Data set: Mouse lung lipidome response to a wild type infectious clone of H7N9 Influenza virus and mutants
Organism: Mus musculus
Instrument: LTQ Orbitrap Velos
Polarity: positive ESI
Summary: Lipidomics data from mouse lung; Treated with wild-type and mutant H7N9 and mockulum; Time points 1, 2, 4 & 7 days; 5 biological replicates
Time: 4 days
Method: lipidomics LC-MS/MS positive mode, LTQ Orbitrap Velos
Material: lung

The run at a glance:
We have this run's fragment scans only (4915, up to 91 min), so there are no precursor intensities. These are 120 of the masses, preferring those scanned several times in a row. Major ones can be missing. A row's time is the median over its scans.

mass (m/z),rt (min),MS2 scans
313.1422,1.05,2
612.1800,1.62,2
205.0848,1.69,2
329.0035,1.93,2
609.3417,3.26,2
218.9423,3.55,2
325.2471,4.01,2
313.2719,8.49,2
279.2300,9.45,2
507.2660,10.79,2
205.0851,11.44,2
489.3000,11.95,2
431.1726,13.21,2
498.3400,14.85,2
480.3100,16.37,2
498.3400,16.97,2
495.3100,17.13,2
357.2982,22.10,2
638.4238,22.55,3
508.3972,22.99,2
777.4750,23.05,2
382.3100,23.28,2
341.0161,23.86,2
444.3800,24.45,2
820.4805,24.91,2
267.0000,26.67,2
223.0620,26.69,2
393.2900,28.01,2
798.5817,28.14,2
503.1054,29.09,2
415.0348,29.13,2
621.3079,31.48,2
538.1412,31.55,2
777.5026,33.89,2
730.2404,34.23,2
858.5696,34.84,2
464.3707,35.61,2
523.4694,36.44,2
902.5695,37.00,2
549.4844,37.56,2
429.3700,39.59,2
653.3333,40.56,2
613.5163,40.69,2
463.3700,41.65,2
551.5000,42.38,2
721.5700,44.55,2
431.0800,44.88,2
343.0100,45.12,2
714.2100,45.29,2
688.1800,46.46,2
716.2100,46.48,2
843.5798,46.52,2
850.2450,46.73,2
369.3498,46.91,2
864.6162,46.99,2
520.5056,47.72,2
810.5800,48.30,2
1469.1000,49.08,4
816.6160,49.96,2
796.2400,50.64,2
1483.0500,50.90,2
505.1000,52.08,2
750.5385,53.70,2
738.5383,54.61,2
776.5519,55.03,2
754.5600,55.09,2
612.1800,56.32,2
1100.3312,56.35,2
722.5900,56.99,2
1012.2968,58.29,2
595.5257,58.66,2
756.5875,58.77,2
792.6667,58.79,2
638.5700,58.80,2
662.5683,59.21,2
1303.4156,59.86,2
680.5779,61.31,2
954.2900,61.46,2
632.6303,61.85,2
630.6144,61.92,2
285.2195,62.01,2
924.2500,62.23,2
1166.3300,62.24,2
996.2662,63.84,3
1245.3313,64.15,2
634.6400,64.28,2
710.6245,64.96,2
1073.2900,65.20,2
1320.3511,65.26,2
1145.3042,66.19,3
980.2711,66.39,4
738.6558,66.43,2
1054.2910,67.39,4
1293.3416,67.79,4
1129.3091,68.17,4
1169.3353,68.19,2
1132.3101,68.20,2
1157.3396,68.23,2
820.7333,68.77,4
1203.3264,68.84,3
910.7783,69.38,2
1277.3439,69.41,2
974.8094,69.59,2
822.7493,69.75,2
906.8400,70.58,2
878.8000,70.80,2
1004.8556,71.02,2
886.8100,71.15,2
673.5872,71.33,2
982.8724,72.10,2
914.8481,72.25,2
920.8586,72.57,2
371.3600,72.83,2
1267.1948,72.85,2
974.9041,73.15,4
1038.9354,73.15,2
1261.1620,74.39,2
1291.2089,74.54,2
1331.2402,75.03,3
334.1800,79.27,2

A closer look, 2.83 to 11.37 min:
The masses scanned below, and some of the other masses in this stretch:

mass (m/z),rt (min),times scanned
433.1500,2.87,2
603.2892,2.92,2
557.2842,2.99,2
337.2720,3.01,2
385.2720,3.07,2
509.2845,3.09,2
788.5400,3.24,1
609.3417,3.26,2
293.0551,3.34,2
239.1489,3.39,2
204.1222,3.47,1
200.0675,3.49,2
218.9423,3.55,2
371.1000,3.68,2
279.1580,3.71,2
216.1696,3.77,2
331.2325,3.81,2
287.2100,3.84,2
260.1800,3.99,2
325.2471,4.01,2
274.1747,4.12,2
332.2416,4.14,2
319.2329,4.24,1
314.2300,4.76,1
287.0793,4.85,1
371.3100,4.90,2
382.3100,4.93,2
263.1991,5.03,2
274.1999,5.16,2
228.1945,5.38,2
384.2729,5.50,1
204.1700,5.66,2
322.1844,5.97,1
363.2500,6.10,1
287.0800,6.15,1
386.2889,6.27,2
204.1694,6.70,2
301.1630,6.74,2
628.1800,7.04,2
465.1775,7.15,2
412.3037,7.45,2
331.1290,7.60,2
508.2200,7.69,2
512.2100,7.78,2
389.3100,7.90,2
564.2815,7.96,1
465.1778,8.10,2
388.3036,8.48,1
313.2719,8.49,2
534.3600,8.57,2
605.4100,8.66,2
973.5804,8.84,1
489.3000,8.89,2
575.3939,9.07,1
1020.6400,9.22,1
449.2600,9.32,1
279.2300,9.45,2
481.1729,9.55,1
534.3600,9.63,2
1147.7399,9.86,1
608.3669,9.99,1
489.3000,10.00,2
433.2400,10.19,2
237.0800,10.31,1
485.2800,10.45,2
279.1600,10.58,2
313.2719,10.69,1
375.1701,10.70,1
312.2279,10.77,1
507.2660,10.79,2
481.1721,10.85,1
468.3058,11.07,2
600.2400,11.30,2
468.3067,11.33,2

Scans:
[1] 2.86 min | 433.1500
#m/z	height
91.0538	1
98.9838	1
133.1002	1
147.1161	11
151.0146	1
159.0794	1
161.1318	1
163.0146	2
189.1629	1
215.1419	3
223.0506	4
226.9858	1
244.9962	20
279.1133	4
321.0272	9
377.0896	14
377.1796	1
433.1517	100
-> Neutral losses: C4H8 to 377.0896. Small ions: 161.1318 C12H17+, 147.1161 C11H15+. No formula scored well. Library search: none.

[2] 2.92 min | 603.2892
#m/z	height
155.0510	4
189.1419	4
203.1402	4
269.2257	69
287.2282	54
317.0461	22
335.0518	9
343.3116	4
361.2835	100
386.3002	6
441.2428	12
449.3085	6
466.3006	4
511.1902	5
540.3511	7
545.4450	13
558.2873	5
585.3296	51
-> A weak lead: LPI 20:4, C29H49O12P, [M+H-H2O]+. Confidence 0.56.
Peak formulas, by exact mass:
  269.2257 C20H29+
  335.0518 C12H16O9P+
  361.2835 C20H42O3P+
  449.3085 C23H45O8+ (loss of C6H3O3P)

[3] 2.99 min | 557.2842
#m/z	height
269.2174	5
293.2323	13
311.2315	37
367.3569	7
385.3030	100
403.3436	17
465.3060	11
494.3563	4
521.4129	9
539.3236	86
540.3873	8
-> Best ion formula, uncertain: C28H46O9P+. This scan alone may not settle the call.

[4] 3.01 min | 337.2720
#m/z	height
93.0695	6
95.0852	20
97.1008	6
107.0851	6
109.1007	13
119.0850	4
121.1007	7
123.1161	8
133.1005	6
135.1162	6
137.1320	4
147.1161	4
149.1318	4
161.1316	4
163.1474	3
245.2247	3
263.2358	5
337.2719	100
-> Probably MG 18:2, C21H38O4, as [M+H-H2O]+. Confidence 0.72.
Peak formulas, by exact mass:
  93.0695 C7H9+
  95.0852 C7H11+
  97.1008 C7H13+
  107.0851 C8H11+
  109.1007 C8H13+
  119.0850 C9H11+
  121.1007 C9H13+
  123.1161 C9H15+
  133.1005 C10H13+
  135.1162 C10H15+
  137.1320 C10H17+
  147.1161 C11H15+ (loss of C10H22O3)
  149.1318 C11H17+ (loss of C10H20O3)
  161.1316 C12H17+ (loss of C9H20O3)
  163.1474 C12H19+ (loss of C9H18O3)
  245.2247 C18H29+ (loss of C3H8O3)
  263.2358 C18H31O+ (loss of C3H6O2)
  337.2719 precursor

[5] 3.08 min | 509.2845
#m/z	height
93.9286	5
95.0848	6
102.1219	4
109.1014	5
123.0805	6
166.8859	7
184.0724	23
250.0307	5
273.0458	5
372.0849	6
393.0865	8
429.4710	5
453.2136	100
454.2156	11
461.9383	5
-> Small ions: 123.0805 C8H11O+, 95.0848 C7H11+. No formula scored well. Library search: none.

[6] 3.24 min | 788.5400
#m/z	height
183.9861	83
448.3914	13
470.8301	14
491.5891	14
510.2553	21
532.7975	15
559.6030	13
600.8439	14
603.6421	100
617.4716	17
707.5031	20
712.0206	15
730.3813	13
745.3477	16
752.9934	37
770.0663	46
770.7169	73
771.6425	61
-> Best ion formula, uncertain: C42H79NO10P+. Much of the strong signal is not assigned to this ion.

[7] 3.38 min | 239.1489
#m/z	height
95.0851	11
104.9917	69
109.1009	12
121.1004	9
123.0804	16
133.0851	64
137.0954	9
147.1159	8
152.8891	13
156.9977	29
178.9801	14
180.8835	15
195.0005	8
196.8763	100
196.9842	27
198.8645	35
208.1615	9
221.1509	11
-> Small ions: 147.1159 C11H15+. No formula scored well. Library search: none.

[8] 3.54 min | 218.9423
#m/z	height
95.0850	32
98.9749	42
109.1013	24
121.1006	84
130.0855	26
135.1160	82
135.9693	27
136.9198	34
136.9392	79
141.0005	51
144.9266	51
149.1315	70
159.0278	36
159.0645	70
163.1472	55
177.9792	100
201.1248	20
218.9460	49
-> No formula scored well. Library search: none.

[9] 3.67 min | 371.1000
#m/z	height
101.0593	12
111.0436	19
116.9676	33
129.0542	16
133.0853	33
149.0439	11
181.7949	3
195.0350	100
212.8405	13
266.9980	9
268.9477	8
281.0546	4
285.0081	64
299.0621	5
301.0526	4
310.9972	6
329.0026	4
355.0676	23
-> Reads as siloxane background ion. This scan alone may not settle the call. Confidence 0.93.

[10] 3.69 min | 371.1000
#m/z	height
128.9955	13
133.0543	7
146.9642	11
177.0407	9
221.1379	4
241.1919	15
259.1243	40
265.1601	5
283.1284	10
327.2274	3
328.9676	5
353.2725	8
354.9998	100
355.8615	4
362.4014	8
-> Reads as siloxane background ion. This scan alone may not settle the call. Confidence 0.93.

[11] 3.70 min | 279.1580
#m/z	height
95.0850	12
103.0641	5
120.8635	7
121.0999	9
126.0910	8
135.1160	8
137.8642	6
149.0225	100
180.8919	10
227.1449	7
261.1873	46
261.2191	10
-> Ion C16H23O4+, likely [M+H]+ of C16H22O4; structure open. Confidence 0.86. Likely class: Benzene and substituted derivatives.
Structure candidates for C16H22O4 [M+H]+, most likely first:
  13% Dibutyl phthalate, CCCCOC(=O)c1ccccc1C(=O)OCCCC
  3% Octyl hydrogen phthalate, CCCCCCCCOC(=O)c1ccccc1C(=O)O
  3% Diisobutyl phthalate, CC(C)COC(=O)c1ccccc1C(=O)OCC(C)C
  81% other
Peak formulas, by exact mass:
  95.0850 C7H11+ (loss of C9H12O4)
  121.0999 C9H13+ (loss of C7H10O4)
  135.1160 C10H15+ (loss of C6H8O4)
  149.0225 C8H5O3+ (loss of C8H18O)

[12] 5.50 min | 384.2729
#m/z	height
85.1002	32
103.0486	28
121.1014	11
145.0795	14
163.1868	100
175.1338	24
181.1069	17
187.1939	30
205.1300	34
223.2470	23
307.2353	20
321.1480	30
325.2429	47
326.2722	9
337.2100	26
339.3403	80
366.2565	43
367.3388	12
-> Small ions: 121.1014 C9H13+, 85.1002 C6H13+. No formula scored well. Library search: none.

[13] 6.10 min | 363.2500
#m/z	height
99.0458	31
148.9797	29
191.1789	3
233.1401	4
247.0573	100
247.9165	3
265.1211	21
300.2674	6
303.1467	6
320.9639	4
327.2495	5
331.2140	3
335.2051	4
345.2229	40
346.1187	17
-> Best ion formula, uncertain: C22H35O4+. This scan alone may not settle the call. Much of the strong signal is not assigned to this ion.

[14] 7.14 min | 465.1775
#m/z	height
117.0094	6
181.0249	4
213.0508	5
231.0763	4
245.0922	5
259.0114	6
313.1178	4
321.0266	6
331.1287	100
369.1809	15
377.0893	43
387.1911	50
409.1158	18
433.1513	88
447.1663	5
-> Neutral losses: CH4O to 433.1513, C4H8 to 409.1158. No formula scored well. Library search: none.

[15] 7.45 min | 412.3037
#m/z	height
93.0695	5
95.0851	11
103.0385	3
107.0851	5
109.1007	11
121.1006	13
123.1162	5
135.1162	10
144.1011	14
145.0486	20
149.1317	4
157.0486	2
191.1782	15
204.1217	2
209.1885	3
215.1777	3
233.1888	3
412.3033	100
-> Best ion formula, uncertain: C23H42NO5+. Confidence 0.55.
Peak formulas, by exact mass:
  93.0695 C7H9+
  95.0851 C7H11+
  103.0385 C4H7O3+
  107.0851 C8H11+
  109.1007 C8H13+
  121.1006 C9H13+
  123.1162 C9H15+
  135.1162 C10H15+
  144.1011 C7H14NO2+
  145.0486 C6H9O4+
  149.1317 C11H17+
  157.0486 C7H9O4+
  191.1782 C14H23+
  204.1217 C9H18NO4+
  209.1885 C14H25O+
  215.1777 C16H23+
  233.1888 C16H25O+ (loss of C7H17NO4)
  412.3033 precursor

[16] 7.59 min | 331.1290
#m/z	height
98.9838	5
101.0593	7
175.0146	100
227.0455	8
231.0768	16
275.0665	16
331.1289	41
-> Best ion formula, uncertain: C15H24O6P+. Confidence 0.50.
Structure candidates for C15H23O6P [M+H]+, most likely first:
  15% CCCCOP(=O)(OCC1(CO)COC1)Oc1ccccc1 (in silico)
  85% other
Peak formulas, by exact mass:
  98.9838 H4O4P+
  101.0593 C5H9O2+
  175.0146 C6H8O4P+ (loss of C9H16O2)
  227.0455 C10H12O4P+ (loss of C5H12O2)
  231.0768 C10H16O4P+ (loss of C5H8O2)
  275.0665 C11H16O6P+ (loss of C4H8)
  331.1289 precursor

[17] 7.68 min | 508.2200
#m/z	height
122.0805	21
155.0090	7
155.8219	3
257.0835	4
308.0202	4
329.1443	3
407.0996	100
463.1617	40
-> Neutral losses: C2H7N to 463.1617. Small ions: 122.0805 C4H12NO3+. Candidate ion formulas, none certain: C22H40NO8P2+, score 0.12. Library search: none.

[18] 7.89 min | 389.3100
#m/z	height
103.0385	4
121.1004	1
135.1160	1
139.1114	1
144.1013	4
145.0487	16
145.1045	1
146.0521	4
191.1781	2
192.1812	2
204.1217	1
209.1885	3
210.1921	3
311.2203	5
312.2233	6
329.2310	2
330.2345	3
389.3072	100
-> Small ions: 144.1013 C7H14NO2+, 139.1114 C9H15O+, 103.0385 C4H7O3+. No formula scored well. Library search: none.

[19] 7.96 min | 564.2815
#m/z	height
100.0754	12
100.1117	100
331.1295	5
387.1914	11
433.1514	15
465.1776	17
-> Small ions: 100.1117 C6H14N+, 100.0754 C5H10NO+. No formula scored well. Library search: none.

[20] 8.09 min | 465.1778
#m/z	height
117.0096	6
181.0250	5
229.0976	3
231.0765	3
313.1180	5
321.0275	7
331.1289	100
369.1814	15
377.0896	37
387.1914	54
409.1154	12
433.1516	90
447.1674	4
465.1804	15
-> Neutral losses: CH4O to 433.1516, C4H8 to 409.1154. Candidate ion formulas, none certain: C20H35O8P2+, score 0.53. The first would be C20H34O8P2 as [M+H]+. Under C20H35O8P2+: assigned ions: 433.1516 C19H31O7P2+, 409.1154 C16H27O8P2+, 377.0896 C15H23O7P2+, 369.1814 C19H30O5P+, 321.0275 C11H15O7P2+, 313.1180 C15H22O5P+, 181.0250 C5H10O5P+. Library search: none.

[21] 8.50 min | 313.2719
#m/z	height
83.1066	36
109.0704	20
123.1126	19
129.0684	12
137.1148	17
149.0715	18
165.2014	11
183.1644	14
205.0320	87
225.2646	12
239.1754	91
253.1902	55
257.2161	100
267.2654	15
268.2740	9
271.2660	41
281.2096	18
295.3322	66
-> The ion is C19H37O3+. This scan alone may not settle the call. Much of the strong signal is not assigned to this ion.

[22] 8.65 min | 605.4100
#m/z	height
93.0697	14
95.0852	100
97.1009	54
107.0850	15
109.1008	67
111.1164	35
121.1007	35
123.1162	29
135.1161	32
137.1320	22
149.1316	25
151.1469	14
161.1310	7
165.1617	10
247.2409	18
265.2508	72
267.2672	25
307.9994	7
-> Small ions: 161.1310 C12H17+, 151.1469 C11H19+, 149.1316 C11H17+, 137.1320 C10H17+, 135.1161 C10H15+, 123.1162 C9H15+, 121.1007 C9H13+, 111.1164 C8H15+, 109.1008 C8H13+, 107.0850 C8H11+, 97.1009 C7H13+, 95.0852 C7H11+, 93.0697 C7H9+. No formula scored well. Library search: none.

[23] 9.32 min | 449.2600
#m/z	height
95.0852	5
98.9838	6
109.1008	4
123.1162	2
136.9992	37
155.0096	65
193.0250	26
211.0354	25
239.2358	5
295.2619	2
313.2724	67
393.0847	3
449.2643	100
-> Small ions: 109.1008 C8H13+, 95.0852 C7H11+. Candidate ion formulas, none certain: C20H43NaO7P+, score 0.14. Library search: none.

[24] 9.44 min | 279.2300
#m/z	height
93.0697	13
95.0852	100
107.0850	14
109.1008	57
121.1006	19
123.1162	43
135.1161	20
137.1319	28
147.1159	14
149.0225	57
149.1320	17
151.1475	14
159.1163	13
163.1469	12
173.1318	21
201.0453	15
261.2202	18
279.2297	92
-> Probably FA 18:3, C18H30O2, as [M+H]+. Confidence 0.79.
Peak formulas, by exact mass:
  93.0697 C7H9+ (loss of C11H22O2)
  95.0852 C7H11+ (loss of C11H20O2)
  107.0850 C8H11+ (loss of C10H20O2)
  109.1008 C8H13+ (loss of C10H18O2)
  121.1006 C9H13+ (loss of C9H18O2)
  123.1162 C9H15+ (loss of C9H16O2)
  135.1161 C10H15+ (loss of C8H16O2)
  137.1319 C10H17+ (loss of C8H14O2)
  147.1159 C11H15+ (loss of C7H16O2)
  149.1320 C11H17+ (loss of C7H14O2)
  151.1475 C11H19+ (loss of C7H12O2)
  163.1469 C12H19+ (loss of C6H12O2)
  261.2202 C18H29O+ (loss of H2O)
  279.2297 precursor

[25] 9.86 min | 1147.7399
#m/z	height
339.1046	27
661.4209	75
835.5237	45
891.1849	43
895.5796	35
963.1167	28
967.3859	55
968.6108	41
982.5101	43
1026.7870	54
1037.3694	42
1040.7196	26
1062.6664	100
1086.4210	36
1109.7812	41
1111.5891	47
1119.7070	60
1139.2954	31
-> Neutral losses: C2H4 to 1119.7070. No formula scored well. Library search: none.

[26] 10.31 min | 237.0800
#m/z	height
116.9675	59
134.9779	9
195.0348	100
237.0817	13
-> Reads as inorganic or metal-containing ion. Confidence 0.93.

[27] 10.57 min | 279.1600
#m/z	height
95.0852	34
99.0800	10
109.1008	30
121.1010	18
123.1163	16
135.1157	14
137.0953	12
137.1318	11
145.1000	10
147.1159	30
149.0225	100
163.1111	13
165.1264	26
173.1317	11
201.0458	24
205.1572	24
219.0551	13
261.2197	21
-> Candidate ion formulas, none certain: C13H27O4S+, score 0.52. The first would be C13H26O4S as [M+H]+. Under C13H27O4S+: assigned ions: 173.1317 C13H17+, 165.1264 C11H17O+, 163.1111 C11H15O+, 147.1159 C11H15+, 145.1000 C11H13+, 137.1318 C10H17+, 137.0953 C9H13O+, 135.1157 C10H15+, 123.1163 C9H15+, 121.1010 C9H13+, 109.1008 C8H13+, 99.0800 C6H11O+, 95.0852 C7H11+. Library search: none.

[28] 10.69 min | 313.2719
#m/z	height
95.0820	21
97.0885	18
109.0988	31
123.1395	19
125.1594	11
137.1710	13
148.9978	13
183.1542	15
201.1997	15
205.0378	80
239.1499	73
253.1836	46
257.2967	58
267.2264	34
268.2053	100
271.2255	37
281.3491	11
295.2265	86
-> Best ion formula, uncertain: C19H37O3+. The call may need more than this one scan. Much of the strong signal is not assigned to this ion.

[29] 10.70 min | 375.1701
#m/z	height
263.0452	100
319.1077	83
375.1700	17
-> Best ion formula, uncertain: C21H28O4P+. Confidence 0.58.
Peak formulas, by exact mass:
  263.0452 C13H12O4P+ (loss of C8H16)
  319.1077 C17H20O4P+ (loss of C4H8)
  375.1700 precursor

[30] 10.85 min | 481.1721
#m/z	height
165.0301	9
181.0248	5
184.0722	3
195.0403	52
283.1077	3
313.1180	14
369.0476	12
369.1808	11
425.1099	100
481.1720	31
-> Neutral losses: C4H8 to 425.1099. Candidate ion formulas, none certain: C25H31NaO6P+, score 0.14. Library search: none.

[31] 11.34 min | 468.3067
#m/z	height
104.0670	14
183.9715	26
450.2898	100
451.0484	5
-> The ion is C22H47NO7P+. This scan alone may not settle the call.

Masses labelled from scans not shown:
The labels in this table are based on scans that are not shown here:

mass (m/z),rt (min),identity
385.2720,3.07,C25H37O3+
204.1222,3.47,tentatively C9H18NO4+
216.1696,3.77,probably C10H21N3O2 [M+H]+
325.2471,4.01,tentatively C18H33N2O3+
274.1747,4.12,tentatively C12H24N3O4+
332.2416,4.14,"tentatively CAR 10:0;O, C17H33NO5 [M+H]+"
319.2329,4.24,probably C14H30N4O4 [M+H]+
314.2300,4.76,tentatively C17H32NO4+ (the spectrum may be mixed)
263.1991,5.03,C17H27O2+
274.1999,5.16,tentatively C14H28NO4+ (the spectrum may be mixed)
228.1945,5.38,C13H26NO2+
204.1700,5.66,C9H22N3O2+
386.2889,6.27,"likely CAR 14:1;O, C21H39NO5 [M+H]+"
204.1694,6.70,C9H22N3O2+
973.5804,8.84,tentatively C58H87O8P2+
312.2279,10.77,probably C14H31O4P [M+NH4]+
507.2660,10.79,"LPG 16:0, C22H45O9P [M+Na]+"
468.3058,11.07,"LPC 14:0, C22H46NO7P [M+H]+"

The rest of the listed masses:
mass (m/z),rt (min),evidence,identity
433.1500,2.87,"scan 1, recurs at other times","unassigned (perhaps background, or a peak's tail)"
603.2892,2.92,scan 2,"tentatively LPI 20:4, C29H49O12P [M+H-H2O]+"
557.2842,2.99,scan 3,tentatively C28H46O9P+
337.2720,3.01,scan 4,"likely MG 18:2, C21H38O4 [M+H-H2O]+"
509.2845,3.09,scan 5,unassigned
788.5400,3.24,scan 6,tentatively C42H79NO10P+ (the spectrum may be mixed)
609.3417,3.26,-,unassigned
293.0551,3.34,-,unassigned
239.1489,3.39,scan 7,unassigned
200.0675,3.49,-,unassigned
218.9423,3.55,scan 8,unassigned
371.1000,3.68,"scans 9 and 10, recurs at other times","probably a siloxane background ion (perhaps background, or a peak's tail)"
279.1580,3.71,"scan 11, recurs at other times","probably C16H22O4 [M+H]+ (perhaps background, or a peak's tail)"
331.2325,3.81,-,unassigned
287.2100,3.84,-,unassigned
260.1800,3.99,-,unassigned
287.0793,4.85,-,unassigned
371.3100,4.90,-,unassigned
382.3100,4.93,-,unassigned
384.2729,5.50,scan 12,unassigned
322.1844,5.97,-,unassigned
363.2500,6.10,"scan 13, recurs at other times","tentatively C22H35O4+ (the spectrum may be mixed) (perhaps background, or a peak's tail)"
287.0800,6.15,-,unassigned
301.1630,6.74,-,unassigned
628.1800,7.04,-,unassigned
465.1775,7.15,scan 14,unassigned
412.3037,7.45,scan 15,tentatively C23H42NO5+
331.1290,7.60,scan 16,tentatively C15H24O6P+
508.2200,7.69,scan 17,unassigned
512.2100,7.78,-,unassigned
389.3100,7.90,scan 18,unassigned
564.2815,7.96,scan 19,unassigned
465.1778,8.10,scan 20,unassigned
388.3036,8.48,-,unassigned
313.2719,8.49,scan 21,probably C19H37O3+ (the spectrum may be mixed)
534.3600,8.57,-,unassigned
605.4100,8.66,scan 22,unassigned
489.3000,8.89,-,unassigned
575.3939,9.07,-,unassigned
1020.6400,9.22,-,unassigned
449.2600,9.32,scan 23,unassigned
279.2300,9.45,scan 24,"likely FA 18:3, C18H30O2 [M+H]+"
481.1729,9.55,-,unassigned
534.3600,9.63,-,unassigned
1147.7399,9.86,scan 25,unassigned
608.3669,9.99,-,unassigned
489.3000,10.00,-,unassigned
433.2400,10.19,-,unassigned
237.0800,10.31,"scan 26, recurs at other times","probably an inorganic or metal-containing ion (perhaps background, or a peak's tail)"
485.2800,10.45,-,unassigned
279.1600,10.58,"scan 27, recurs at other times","unassigned (perhaps background, or a peak's tail)"
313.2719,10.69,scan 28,tentatively C19H37O3+ (the spectrum may be mixed)
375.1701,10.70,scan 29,tentatively C21H28O4P+
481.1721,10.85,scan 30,unassigned
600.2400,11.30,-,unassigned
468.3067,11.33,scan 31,probably C22H47NO7P+